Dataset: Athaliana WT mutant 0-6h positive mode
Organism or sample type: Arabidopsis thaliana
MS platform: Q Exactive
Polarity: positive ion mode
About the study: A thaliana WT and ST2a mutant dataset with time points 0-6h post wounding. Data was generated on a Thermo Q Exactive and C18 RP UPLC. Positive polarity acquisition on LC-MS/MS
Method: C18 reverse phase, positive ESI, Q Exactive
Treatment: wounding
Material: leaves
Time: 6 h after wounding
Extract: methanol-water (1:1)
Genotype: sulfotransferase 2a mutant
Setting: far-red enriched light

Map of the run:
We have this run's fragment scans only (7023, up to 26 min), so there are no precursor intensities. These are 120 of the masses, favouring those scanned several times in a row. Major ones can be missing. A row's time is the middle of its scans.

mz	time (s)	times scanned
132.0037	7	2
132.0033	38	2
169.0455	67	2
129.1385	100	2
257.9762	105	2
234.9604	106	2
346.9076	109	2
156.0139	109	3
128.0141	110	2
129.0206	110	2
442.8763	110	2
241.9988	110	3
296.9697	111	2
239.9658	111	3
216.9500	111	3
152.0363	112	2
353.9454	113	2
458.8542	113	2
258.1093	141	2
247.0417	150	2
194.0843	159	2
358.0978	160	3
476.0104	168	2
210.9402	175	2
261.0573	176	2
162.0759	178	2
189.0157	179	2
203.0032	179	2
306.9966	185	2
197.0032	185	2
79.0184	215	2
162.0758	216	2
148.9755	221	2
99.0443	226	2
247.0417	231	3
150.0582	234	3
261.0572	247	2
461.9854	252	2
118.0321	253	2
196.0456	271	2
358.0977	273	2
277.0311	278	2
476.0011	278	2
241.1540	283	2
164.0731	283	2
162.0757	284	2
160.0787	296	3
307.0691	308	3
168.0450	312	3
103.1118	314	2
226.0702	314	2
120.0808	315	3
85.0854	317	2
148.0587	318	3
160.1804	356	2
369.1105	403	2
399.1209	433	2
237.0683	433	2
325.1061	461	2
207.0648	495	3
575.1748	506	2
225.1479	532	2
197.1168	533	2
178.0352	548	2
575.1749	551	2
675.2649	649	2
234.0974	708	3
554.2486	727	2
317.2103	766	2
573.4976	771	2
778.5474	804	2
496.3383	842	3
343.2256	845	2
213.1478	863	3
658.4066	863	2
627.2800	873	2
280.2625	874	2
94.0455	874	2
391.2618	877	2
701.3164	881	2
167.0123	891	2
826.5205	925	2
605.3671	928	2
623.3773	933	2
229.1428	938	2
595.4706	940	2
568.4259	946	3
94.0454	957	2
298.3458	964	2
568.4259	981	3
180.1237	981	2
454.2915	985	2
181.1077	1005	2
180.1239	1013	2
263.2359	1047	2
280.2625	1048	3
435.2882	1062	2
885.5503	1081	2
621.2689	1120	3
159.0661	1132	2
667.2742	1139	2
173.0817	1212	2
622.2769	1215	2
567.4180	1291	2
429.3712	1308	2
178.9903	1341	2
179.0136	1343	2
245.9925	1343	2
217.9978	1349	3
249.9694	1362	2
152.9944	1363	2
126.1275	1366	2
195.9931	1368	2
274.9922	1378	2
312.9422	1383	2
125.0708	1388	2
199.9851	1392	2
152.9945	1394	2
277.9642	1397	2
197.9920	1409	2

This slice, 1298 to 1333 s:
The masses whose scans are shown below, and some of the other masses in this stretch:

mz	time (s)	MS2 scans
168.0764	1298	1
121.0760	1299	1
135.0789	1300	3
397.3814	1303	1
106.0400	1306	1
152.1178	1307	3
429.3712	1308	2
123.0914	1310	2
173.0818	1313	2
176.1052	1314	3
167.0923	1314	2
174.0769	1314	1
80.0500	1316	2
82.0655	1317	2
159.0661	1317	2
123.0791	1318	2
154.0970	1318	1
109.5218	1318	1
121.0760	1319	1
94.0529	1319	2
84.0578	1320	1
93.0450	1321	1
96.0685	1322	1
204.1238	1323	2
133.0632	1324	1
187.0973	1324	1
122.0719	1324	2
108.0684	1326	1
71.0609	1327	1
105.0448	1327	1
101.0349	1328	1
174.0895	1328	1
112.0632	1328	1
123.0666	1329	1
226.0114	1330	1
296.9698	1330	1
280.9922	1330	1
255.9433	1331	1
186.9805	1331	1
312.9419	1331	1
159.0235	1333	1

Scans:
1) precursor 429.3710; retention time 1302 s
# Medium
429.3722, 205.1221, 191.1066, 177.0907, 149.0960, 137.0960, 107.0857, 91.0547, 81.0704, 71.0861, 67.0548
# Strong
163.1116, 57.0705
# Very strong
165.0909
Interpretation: The ion is C29H49O2+. Likely class: Prenol lipids.
Assigned peaks:
- 429.3722: C29H49O2+ (precursor)
- 205.1221: C13H17O2+
- 191.1066: C12H15O2+
- 177.0907: C11H13O2+
- 165.0909: C10H13O2+
- 163.1116: C11H15O+
- 149.0960: C10H13O+
- 137.0960: C9H13O+
- 107.0857: C8H11+
- 91.0547: C7H7+
- 81.0704: C6H9+
- 71.0861: C5H11+
- 67.0548: C5H7+
- 57.0705: C4H9+
Possible structures (probability):
- 0.12 Cc1c(C)c2c(c(C)c1O)C=CC(C)(CCCC(C)CCCC(C)CCCC(C)C)O2 as [M+H]+
- 0.09 Tocopherylquinone, CC1=C(C)C(=O)C(CCC(C)(O)CCCC(C)CCCC(C)CCCC(C)C)=C(C)C1=O as [M+H-H2O]+
- 0.04 Cc1c(C)c2c(c(C)c1O)CCC(C)(CCCC(C)CCCC(C)CCCC(C)(C)O)O2 as [M+H-H2O]+
- 0.03 13-hydroxy-alpha-tocopherol, Cc1c(C)c2c(c(C)c1O)CCC(C)(CCCC(C)CCCC(C)CCCC(C)CO)O2 as [M+H-H2O]+
- 0.72 none of these

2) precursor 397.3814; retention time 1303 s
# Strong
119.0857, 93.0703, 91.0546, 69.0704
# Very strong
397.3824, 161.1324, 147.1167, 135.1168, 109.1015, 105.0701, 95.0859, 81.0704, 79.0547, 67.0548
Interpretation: The ion is C29H49+. Likely class: Steroids and steroid derivatives.
Assigned peaks:
- 397.3824: C29H49+ (precursor)
- 161.1324: C12H17+
- 147.1167: C11H15+
- 135.1168: C10H15+
- 119.0857: C9H11+
- 109.1015: C8H13+
- 105.0701: C8H9+
- 95.0859: C7H11+
- 93.0703: C7H9+
- 91.0546: C7H7+
- 81.0704: C6H9+
- 79.0547: C6H7+
- 69.0704: C5H9+
- 67.0548: C5H7+

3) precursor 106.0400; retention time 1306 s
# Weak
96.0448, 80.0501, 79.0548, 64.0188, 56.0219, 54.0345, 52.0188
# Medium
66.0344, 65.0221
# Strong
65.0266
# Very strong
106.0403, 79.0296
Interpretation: Ion formula probably C5H4N3+.
Assigned peaks:
- 106.0403: C5H4N3+ (precursor)
- 79.0296: C4H3N2+ loss of HCN
- 66.0344: C4H4N+ loss of CN2
- 65.0266: C4H3N+•

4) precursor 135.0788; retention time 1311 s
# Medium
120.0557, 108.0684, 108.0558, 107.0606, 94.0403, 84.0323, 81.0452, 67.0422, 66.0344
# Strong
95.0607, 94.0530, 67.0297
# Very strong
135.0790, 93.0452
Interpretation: Mass differences fit HCN to 108.0684. Fragments with one fitting formula: 120.0557 C6H6N3+, 108.0558 C5H6N3+, 107.0606 C6H7N2+, 95.0607 C5H7N2+, 94.0403 C4H4N3+, 93.0452 C5H5N2+, 81.0452 C4H5N2+, 67.0297 C3H3N2+, 66.0344 C4H4N+.

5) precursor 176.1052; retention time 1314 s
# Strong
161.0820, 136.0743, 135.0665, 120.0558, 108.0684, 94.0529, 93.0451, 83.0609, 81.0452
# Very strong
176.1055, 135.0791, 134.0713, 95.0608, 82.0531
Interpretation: Fragments with one fitting formula: 134.0713 C7H8N3+, 120.0558 C6H6N3+, 83.0609 C4H7N2+.

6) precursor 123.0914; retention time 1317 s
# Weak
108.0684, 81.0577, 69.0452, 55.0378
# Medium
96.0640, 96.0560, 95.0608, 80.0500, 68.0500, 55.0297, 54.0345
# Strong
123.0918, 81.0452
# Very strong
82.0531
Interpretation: Likely formula C7H10N2 ([M+H]+, ion C7H11N2+).
Assigned peaks:
- 123.0918: C7H11N2+ (precursor)
- 95.0608: C5H7N2+ loss of C2H4
- 81.0452: C4H5N2+ loss of C3H6
- 80.0500: C5H6N+ loss of C2H5N
- 68.0500: C4H6N+ loss of C3H5N
- 55.0297: C2H3N2+ loss of C5H8
- 54.0345: C3H4N+ loss of C4H7N
Possible structures for C7H10N2 [M+H]+ (probability):
- 0.13 N-prop-2-enyl-1H-pyrrol-2-amine, C=CCNc1ccc[nH]1
- 0.11 N-prop-2-enyl-1H-pyrrol-3-amine, C=CCNc1cc[nH]c1
- 0.04 N-prop-2-enylpyrrol-1-amine, C=CCNn1cccc1
- 0.72 none of these

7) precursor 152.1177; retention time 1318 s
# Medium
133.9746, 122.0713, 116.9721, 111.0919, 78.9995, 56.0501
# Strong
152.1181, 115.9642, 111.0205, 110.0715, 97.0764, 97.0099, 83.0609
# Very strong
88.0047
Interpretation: Ion formula probably C8H14N3+. Much of the strong signal is not assigned to this ion.

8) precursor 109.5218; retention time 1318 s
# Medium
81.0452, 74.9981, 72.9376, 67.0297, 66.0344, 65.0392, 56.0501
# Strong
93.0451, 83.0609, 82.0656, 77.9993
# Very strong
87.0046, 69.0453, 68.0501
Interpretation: Not annotated.

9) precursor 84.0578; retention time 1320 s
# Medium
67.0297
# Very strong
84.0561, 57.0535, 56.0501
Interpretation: Likely formula C3H5N3 ([M+H]+, ion C3H6N3+).

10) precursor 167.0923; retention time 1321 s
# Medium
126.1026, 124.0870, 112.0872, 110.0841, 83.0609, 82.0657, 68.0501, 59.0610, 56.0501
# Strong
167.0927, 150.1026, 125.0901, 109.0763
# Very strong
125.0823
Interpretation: Likely formula C7H10N4O ([M+H]+, ion C7H11N4O+). Likely class: Organonitrogen compounds.
Assigned peaks:
- 167.0927: C7H11N4O+ (precursor)
- 125.0823: C5H9N4+ loss of C2H2O
- 124.0870: C6H10N3+ loss of HNCO
- 112.0872: C5H10N3+ loss of C2HNO
- 109.0763: C6H9N2+ loss of CH2N2O
- 83.0609: C4H7N2+ loss of C3H4N2O
- 82.0657: C5H8N+ loss of C2H3N3O
- 68.0501: C4H6N+ loss of C3H5N3O
- 59.0610: C2H7N2+
- 56.0501: C3H6N+
Possible structures for C7H10N4O [M+H]+ (probability):
- 0.09 CC(=O)Nc1nc(C)nc(C)n1 (in silico)
- 0.05 CC(=O)Nc1nnc(C)c(C)n1 (in silico)
- 0.04 N-(4-amino-2-methylpyrimidin-5-yl)acetamide, CC(=O)Nc1cnc(C)nc1N
- 0.82 none of these

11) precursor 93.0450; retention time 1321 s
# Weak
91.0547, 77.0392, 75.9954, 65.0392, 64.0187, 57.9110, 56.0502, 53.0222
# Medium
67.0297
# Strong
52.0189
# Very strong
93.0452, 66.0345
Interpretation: Likely formula C5H4N2 ([M+H]+, ion C5H5N2+).
Assigned peaks:
- 93.0452: C5H5N2+ (precursor)
- 67.0297: C3H3N2+ loss of C2H2
- 66.0345: C4H4N+ loss of HCN
- 52.0189: C3H2N+ loss of C2H3N

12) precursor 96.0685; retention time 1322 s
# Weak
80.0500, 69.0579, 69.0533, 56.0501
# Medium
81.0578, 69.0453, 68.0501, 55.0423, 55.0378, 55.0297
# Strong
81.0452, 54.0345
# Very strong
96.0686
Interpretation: Fragments with one fitting formula: 81.0452 C4H5N2+, 69.0453 C3H5N2+, 68.0501 C4H6N+, 56.0501 C3H6N+, 55.0297 C2H3N2+, 54.0345 C3H4N+.

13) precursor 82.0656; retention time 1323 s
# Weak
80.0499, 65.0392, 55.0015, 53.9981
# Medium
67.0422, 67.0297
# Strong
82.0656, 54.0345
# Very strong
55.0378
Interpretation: Likely formula C5H7N ([M+H]+, ion C5H8N+).

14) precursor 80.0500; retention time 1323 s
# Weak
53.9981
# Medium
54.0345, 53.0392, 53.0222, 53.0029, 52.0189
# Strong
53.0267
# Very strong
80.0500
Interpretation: Mass differences fit HCN to 53.0392, C2H4 to 52.0189. Fragments with one fitting formula: 54.0345 C3H4N+, 53.0392 C4H5+, 52.0189 C3H2N+.

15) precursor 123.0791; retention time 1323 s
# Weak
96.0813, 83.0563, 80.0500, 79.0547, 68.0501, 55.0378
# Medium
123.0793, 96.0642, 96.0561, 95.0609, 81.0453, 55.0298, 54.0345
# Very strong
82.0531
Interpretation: Fragments with one fitting formula: 95.0609 C5H7N2+, 81.0453 C4H5N2+, 55.0298 C2H3N2+, 54.0345 C3H4N+.

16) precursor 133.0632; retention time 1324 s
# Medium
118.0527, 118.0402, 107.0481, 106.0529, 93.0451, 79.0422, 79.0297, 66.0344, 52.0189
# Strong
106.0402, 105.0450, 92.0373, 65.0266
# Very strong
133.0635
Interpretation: Mass differences fit HCN to 106.0529. Fragments with one fitting formula: 118.0402 C6H4N3+, 106.0402 C5H4N3+, 105.0450 C6H5N2+, 93.0451 C5H5N2+, 79.0297 C4H3N2+, 66.0344 C4H4N+.

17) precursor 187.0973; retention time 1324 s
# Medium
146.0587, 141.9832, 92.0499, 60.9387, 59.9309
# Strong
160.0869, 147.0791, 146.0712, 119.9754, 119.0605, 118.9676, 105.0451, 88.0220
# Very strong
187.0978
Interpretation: The ion is C10H11N4+.
Assigned peaks:
- 187.0978: C10H11N4+ (precursor)
- 160.0869: C9H10N3+ loss of HCN
- 147.0791: C8H9N3+•
- 146.0712: C8H8N3+ loss of C2H3N
- 146.0587: C7H6N4+•
- 119.0605: C7H7N2+ loss of C3H4N2
- 105.0451: C6H5N2+ loss of C4H6N2
- 92.0499: C6H6N+ loss of C4H5N3

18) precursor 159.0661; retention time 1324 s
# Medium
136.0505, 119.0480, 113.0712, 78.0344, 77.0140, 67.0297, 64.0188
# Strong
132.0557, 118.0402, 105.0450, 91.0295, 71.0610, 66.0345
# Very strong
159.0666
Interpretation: The ion is C8H7N4+.
Assigned peaks:
- 159.0666: C8H7N4+ (precursor)
- 132.0557: C7H6N3+ loss of HCN
- 119.0480: C6H5N3+•
- 118.0402: C6H4N3+ loss of C2H3N
- 105.0450: C6H5N2+ loss of C2H2N2
- 91.0295: C5H3N2+ loss of C3H4N2
- 78.0344: C5H4N+ loss of C3H3N3
- 77.0140: C4HN2+ loss of C4H6N2
- 67.0297: C3H3N2+ loss of C5H4N2
- 66.0345: C4H4N+ loss of C4H3N3
- 64.0188: C4H2N+ loss of C4H5N3

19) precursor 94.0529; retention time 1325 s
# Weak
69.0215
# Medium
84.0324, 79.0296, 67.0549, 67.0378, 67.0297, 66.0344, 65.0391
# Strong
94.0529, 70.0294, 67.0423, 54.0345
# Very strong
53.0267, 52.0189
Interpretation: Mass differences fit HCN to 67.0423. Fragments with one fitting formula: 79.0296 C4H3N2+, 67.0297 C3H3N2+, 66.0344 C4H4N+, 54.0345 C3H4N+, 52.0189 C3H2N+.

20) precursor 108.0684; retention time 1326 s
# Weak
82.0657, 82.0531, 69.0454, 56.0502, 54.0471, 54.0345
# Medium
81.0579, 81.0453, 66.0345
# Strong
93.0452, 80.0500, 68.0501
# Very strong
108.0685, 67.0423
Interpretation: Mass differences fit HCN to 81.0579. Fragments with one fitting formula: 93.0452 C5H5N2+, 81.0453 C4H5N2+, 80.0500 C5H6N+, 68.0501 C4H6N+, 66.0345 C4H4N+.

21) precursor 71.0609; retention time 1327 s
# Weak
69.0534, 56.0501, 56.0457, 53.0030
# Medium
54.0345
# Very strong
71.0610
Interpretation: Ion formula probably C3H7N2+.
Assigned peaks:
- 71.0610: C3H7N2+ (precursor)
- 54.0345: C3H4N+ loss of NH3
Possible structures for C3H6N2 [M+H]+ (probability):
- 0.13 Aminopropionitrile, N#CCCN
- 0.04 2-Imidazoline, C1=NCCN1
- 0.83 none of these

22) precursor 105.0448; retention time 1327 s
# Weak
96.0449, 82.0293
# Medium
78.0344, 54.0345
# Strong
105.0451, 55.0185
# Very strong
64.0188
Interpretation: Ion formula probably C6H5N2+. May be an in-source fragment.
Assigned peaks:
- 105.0451: C6H5N2+ (precursor)
- 78.0344: C5H4N+ loss of HCN
- 64.0188: C4H2N+ loss of C2H3N

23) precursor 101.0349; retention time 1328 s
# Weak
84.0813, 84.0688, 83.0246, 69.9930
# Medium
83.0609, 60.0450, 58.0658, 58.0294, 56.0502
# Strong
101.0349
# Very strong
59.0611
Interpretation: Fragments with one fitting formula: 58.0294 C2H4NO+.

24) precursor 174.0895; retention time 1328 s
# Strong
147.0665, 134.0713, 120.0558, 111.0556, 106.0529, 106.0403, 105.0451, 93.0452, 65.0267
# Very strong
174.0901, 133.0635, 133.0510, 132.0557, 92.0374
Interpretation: Fragments with one fitting formula: 134.0713 C7H8N3+, 132.0557 C7H6N3+, 120.0558 C6H6N3+, 111.0556 C5H7N2O+, 106.0403 C5H4N3+, 105.0451 C6H5N2+.

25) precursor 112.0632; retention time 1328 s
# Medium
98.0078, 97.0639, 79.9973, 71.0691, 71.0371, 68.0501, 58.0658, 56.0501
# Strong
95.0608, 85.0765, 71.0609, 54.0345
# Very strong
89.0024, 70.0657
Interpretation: Fragments with one fitting formula: 95.0608 C5H7N2+, 71.0609 C3H7N2+, 70.0657 C4H8N+, 68.0501 C4H6N+, 58.0658 C3H8N+, 54.0345 C3H4N+. Commonly read as 70.0657 (proline immonium), though other structures fit.

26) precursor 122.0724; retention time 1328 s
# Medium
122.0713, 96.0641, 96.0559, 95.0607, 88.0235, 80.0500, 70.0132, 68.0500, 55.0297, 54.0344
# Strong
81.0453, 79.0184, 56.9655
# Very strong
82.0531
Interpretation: Likely formula C6H7N3 ([M+H]+, ion C6H8N3+).
Assigned peaks:
- 122.0713: C6H8N3+ (precursor)
- 96.0559: C4H6N3+ loss of C2H2
- 95.0607: C5H7N2+ loss of HCN
- 81.0453: C4H5N2+ loss of C2H3N
- 80.0500: C5H6N+ loss of CH2N2
- 68.0500: C4H6N+ loss of C2H2N2
- 55.0297: C2H3N2+ loss of C4H5N
- 54.0344: C3H4N+ loss of C3H4N2

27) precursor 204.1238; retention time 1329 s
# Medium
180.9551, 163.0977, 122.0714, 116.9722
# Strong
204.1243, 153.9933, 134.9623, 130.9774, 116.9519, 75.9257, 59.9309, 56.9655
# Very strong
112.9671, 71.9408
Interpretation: The ion is C10H14N5+. This ion alone may not settle the call. Much of the strong signal is not assigned to this ion.

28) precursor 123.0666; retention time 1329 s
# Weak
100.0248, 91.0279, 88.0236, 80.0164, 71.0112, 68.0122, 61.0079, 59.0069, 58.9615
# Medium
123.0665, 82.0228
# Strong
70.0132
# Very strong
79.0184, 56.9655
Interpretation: Ion formula probably C5H7N4+. A better scan would help confirm this. Much of the strong signal is not assigned to this ion.

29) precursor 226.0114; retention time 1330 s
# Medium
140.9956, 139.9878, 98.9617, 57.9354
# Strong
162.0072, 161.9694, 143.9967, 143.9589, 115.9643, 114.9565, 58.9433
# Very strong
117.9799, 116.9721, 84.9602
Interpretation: Reads as inorganic or metal-containing ion.

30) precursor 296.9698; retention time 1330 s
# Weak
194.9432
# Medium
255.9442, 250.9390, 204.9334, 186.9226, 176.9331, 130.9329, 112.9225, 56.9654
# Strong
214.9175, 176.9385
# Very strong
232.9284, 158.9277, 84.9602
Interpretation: Reads as inorganic or metal-containing ion.

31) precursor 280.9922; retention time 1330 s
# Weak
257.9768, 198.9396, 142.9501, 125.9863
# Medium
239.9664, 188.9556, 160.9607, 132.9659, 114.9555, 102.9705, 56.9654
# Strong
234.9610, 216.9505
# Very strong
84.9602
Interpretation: Reads as inorganic or metal-containing ion.

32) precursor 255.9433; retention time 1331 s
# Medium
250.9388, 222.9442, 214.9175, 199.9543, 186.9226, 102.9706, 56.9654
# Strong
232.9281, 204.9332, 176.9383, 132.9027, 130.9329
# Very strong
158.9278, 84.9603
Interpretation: Reads as inorganic or metal-containing ion.

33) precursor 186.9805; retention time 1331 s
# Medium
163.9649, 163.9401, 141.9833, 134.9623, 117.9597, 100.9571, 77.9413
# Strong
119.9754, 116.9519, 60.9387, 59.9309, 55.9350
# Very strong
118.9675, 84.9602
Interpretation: Reads as inorganic or metal-containing ion.

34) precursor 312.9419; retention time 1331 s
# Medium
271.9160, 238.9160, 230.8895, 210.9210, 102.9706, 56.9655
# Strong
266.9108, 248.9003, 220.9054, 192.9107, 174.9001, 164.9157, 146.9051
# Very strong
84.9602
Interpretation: Reads as inorganic or metal-containing ion.

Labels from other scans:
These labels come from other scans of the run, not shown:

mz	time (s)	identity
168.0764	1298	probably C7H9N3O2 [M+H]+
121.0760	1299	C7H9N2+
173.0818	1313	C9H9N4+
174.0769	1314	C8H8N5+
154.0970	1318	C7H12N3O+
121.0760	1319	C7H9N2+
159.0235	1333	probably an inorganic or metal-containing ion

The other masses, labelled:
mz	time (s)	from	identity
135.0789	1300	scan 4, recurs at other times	not assigned (perhaps background, or a peak's tail)
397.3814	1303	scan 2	C29H49+
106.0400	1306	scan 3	tentatively C5H4N3+
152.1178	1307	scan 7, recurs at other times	tentatively C8H14N3+ (the spectrum may be mixed) (perhaps background, or a peak's tail)
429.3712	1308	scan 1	C29H49O2+
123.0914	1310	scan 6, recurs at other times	probably C7H10N2 [M+H]+ (perhaps background, or a peak's tail)
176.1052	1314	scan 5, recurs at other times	not assigned (perhaps background, or a peak's tail)
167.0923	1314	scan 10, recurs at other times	probably C7H10N4O [M+H]+ (perhaps background, or a peak's tail)
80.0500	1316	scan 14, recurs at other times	not assigned (perhaps background, or a peak's tail)
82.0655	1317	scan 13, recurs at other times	probably C5H7N [M+H]+ (perhaps background, or a peak's tail)
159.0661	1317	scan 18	C8H7N4+
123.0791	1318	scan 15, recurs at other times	not assigned (perhaps background, or a peak's tail)
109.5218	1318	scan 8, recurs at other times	not assigned (perhaps background, or a peak's tail)
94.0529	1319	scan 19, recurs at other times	not assigned (perhaps background, or a peak's tail)
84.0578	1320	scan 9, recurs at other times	probably C3H5N3 [M+H]+ (perhaps background, or a peak's tail)
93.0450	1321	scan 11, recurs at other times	probably C5H4N2 [M+H]+ (perhaps background, or a peak's tail)
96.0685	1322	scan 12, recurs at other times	not assigned (perhaps background, or a peak's tail)
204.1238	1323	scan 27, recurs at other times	probably C10H14N5+ (the spectrum may be mixed) (perhaps background, or a peak's tail)
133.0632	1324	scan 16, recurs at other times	not assigned (perhaps background, or a peak's tail)
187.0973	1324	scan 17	C10H11N4+
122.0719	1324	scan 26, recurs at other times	probably C6H7N3 [M+H]+ (perhaps background, or a peak's tail)
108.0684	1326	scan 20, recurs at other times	not assigned (perhaps background, or a peak's tail)
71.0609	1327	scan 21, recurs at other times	tentatively C3H7N2+ (perhaps background, or a peak's tail)
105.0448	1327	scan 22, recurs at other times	tentatively C6H5N2+ (perhaps background, or a peak's tail)
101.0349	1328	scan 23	not assigned
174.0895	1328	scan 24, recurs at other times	not assigned (perhaps background, or a peak's tail)
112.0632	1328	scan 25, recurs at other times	not assigned (perhaps background, or a peak's tail)
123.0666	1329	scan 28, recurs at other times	tentatively C5H7N4+ (the spectrum may be mixed) (perhaps background, or a peak's tail)
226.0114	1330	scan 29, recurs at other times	probably an inorganic or metal-containing ion (perhaps background, or a peak's tail)
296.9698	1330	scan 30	probably an inorganic or metal-containing ion
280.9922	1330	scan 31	probably an inorganic or metal-containing ion
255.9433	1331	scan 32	probably an inorganic or metal-containing ion
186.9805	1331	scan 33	probably an inorganic or metal-containing ion
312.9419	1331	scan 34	probably an inorganic or metal-containing ion